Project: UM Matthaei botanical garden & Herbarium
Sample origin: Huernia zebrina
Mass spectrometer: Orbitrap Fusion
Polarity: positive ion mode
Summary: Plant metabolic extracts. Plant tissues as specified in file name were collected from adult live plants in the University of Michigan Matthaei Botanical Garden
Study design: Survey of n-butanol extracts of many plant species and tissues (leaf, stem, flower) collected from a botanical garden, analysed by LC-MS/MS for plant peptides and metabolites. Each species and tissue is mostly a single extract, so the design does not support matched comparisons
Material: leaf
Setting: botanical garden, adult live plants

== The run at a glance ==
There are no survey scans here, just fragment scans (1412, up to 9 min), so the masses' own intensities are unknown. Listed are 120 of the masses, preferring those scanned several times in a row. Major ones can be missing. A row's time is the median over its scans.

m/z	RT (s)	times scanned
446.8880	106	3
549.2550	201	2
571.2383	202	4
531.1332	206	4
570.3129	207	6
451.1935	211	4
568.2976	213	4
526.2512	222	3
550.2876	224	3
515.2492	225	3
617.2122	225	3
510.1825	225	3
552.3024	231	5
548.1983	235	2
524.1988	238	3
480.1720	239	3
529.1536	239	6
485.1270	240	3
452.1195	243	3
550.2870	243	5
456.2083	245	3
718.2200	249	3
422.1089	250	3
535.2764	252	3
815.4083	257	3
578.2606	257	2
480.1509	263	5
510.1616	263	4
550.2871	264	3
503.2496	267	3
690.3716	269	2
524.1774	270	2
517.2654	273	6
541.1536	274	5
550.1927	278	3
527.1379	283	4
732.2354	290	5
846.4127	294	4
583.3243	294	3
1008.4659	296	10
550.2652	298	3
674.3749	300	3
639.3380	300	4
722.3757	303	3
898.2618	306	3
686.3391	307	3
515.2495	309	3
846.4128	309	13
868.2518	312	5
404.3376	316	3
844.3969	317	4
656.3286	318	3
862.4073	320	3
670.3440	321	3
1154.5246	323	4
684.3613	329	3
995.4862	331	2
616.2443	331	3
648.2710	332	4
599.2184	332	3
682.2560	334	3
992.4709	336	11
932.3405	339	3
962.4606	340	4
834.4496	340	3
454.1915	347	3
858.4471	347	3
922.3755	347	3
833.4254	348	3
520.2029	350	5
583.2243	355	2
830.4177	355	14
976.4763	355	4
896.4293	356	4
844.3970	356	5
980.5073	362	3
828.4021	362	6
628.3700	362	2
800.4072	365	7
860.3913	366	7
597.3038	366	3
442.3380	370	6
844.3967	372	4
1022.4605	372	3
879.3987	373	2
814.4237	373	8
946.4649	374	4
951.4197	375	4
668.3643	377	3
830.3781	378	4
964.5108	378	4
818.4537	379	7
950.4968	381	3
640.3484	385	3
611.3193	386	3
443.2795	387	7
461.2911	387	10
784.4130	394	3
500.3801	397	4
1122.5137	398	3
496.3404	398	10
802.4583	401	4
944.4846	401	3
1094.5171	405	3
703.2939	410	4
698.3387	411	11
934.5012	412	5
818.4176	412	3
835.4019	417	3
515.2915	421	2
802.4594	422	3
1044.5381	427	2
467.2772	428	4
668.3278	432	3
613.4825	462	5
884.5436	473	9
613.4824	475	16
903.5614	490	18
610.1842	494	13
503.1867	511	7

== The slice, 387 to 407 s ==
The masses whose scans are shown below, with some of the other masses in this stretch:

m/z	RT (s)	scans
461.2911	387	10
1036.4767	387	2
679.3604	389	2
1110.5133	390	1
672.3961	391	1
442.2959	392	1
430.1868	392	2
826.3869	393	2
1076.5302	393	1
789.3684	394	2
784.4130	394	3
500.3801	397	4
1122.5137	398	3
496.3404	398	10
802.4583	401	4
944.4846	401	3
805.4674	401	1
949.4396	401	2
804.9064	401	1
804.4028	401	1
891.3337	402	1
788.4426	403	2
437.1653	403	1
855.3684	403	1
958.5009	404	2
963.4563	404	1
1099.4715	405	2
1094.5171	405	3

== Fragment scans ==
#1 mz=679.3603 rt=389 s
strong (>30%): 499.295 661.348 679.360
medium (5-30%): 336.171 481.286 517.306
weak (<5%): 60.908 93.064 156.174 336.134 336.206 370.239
Mass differences fit H2O to 661.348, C6H10O5 to 517.306, C6H12O6 to 499.295. Ion formula probably C30H55N4O11S+. This ion alone may not settle the call.

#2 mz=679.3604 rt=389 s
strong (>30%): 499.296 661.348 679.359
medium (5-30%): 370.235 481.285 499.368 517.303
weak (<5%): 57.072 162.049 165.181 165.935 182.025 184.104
Mass differences fit H2O to 661.348, C6H12O6 to 499.296. No confident formula. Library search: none.

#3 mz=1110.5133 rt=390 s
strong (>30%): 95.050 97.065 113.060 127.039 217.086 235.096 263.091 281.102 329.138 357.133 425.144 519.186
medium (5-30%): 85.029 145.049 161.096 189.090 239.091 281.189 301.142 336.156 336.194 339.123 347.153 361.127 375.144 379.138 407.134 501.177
Small ions: 113.060 C6H9O2+, 97.065 C6H9O+, 95.050 C6H7O+, 85.029 C4H5O2+. No confident formula. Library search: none.

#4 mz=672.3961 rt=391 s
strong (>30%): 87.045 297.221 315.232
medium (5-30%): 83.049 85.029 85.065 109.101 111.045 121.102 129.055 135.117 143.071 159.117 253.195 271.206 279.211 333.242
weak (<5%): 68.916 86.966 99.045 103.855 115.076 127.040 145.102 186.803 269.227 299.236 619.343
C34H58NO12+; most likely C34H54O12 as [M+NH4]+. No structure assigned. Class: Steroids and steroid derivatives.

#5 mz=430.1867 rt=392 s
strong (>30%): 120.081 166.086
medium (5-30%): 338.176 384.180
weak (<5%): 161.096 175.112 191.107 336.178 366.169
C23H28NO7+; most likely C23H27NO7 as [M+H]+. No structure assigned.

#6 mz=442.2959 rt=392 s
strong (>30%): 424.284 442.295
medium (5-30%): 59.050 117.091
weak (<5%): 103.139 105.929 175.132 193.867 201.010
Ion formula probably C27H40NO4+.

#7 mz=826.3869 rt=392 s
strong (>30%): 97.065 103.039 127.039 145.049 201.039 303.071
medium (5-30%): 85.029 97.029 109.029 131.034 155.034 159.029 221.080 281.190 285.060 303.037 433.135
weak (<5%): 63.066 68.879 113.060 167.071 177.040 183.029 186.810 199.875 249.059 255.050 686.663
C40H60NO17+; most likely C40H56O17 as [M+NH4]+. No structure assigned.

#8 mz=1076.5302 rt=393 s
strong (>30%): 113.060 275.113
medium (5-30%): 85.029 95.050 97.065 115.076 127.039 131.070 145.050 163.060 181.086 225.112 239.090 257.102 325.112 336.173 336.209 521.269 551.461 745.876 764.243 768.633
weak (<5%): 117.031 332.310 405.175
C51H82NO23+; most likely C51H78O23 as [M+NH4]+. No structure assigned.

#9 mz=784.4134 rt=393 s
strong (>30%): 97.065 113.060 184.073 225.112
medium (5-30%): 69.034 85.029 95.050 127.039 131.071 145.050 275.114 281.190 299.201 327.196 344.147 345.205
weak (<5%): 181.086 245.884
Small ions: 131.071 C6H11O3+, 113.060 C6H9O2+, 97.065 C6H9O+, 95.050 C6H7O+, 69.034 C4H5O+. No confident formula. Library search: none.

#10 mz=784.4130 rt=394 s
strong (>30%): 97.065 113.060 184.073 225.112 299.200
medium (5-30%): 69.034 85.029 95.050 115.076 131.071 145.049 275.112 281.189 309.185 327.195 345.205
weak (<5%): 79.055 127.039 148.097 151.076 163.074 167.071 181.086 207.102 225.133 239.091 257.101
Small ions: 131.071 C6H11O3+, 113.060 C6H9O2+, 97.065 C6H9O+, 95.050 C6H7O+, 69.034 C4H5O+. No confident formula. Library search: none.

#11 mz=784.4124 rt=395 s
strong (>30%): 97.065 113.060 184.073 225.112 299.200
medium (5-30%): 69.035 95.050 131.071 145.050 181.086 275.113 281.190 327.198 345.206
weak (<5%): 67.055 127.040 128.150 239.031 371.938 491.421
Small ions: 131.071 C6H11O3+, 113.060 C6H9O2+, 97.065 C6H9O+, 95.050 C6H7O+. No confident formula. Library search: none.

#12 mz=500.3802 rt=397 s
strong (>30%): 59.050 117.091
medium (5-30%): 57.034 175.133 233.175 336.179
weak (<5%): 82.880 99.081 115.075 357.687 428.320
[M+NH4]+ of C24H50O9, probably PPG (8), CC(O)COC(C)COC(C)COC(C)COC(C)COC(C)COC(C)COC(C)CO.
Structure candidates for C24H50O9 [M+NH4]+, most likely first:
  72% PPG (8), CC(O)COC(C)COC(C)COC(C)COC(C)COC(C)COC(C)COC(C)CO
  6% CC(O)COC(C)COC(C)COC(C)COCC(C)OCC(C)OCC(C)OCC(C)O
  22% not listed

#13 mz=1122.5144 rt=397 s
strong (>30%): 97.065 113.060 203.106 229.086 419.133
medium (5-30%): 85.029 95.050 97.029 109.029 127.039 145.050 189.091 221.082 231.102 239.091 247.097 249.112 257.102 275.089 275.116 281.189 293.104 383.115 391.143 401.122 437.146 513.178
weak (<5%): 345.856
Small ions: 113.060 C6H9O2+, 109.029 C6H5O2+, 97.065 C6H9O+, 95.050 C6H7O+, 85.029 C4H5O2+. No confident formula. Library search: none.

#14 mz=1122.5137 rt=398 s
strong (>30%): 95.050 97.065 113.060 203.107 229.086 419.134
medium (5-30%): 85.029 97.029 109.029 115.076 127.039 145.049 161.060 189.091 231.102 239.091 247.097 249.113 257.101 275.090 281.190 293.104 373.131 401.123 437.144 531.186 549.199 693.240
Small ions: 115.076 C6H11O2+, 113.060 C6H9O2+, 97.065 C6H9O+, 95.050 C6H7O+, 85.029 C4H5O2+. No confident formula. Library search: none.

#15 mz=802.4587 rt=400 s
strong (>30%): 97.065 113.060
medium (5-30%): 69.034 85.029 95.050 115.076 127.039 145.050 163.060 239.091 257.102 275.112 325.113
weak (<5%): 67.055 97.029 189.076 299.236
C40H68NO15+; most likely C40H64O15 as [M+NH4]+. No structure assigned. Class: Steroids and steroid derivatives.

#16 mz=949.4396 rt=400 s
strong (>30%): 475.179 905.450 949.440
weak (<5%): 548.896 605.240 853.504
Mass differences fit CO2 to 905.450. Ion formula probably C46H70NaO19+.

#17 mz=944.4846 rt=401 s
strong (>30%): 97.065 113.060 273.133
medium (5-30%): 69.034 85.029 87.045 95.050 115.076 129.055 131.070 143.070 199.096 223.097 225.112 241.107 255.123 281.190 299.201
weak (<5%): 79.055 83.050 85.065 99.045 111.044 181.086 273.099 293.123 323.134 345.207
C46H74NO19+; most likely C46H70O19 as [M+NH4]+. No structure assigned.

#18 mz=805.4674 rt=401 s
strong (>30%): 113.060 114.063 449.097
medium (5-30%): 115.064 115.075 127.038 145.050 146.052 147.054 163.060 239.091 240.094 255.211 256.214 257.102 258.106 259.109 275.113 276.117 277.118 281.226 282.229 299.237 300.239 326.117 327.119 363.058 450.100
Ion formula probably C39H69N2O15+. This ion alone may not settle the call.

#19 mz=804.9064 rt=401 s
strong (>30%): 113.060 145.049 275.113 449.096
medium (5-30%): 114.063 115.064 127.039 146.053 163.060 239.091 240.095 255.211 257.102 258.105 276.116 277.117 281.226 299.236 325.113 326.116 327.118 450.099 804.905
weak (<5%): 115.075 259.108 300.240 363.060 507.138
Small ions: 113.060 C6H9O2+. No confident formula. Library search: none.

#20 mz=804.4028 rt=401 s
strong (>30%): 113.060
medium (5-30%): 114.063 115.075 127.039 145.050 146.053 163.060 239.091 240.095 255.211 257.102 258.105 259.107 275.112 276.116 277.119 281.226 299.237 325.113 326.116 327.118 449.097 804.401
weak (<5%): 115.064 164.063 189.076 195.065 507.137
Ion formula probably C38H62NO17+.

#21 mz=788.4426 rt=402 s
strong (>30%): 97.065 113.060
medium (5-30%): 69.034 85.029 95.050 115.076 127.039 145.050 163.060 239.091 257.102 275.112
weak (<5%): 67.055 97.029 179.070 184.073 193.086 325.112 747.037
Ion formula probably C39H66NO15+.

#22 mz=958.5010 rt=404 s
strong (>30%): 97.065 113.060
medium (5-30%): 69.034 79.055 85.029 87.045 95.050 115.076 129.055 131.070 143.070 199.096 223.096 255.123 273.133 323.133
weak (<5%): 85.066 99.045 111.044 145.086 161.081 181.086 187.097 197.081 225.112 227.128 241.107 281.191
C47H76NO19+; most likely C47H72O19 as [M+NH4]+. No structure assigned.

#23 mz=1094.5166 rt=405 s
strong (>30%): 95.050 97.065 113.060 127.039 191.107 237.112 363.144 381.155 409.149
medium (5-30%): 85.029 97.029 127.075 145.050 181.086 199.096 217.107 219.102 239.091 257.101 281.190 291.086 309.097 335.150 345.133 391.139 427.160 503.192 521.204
Small ions: 127.075 C7H11O2+, 113.060 C6H9O2+, 97.065 C6H9O+, 95.050 C6H7O+, 85.029 C4H5O2+. No confident formula. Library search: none.

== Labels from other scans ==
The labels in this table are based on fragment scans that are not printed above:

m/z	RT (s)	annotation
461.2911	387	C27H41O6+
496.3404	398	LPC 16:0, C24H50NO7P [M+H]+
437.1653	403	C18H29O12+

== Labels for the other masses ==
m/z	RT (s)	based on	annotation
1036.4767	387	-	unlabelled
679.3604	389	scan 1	tentatively C30H55N4O11S+
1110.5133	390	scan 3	unlabelled
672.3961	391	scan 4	probably C34H54O12 [M+NH4]+
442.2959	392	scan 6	tentatively C27H40NO4+
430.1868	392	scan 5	probably C23H27NO7 [M+H]+
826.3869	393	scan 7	probably C40H56O17 [M+NH4]+
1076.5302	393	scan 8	probably C51H78O23 [M+NH4]+
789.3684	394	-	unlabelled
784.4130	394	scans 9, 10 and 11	unlabelled
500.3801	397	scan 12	likely PPG (8), C24H50O9 [M+NH4]+, usually a lab contaminant
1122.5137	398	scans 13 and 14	unlabelled
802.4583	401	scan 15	probably C40H64O15 [M+NH4]+
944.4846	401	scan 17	probably C46H70O19 [M+NH4]+
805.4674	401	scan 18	tentatively C39H69N2O15+
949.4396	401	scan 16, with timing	probably [M+Na]+ of the molecule that gives 944.4846 (C46H70O19)
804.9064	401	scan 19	unlabelled
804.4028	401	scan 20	tentatively C38H62NO17+
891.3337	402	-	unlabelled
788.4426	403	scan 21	tentatively C39H66NO15+
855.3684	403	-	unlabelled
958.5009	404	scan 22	probably C47H72O19 [M+NH4]+
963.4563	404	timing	probably [M+Na]+ of the molecule that gives 958.5009 (C47H72O19)
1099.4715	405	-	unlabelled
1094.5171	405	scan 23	unlabelled

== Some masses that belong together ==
- At 401 s, 2 masses probably come from one molecule, C46H70O19: 944.4846 [M+NH4]+ and 949.4396 [M+Na]+.
- At 404 s, 2 masses probably come from one molecule, C47H72O19: 958.5009 [M+NH4]+ and 963.4563 [M+Na]+.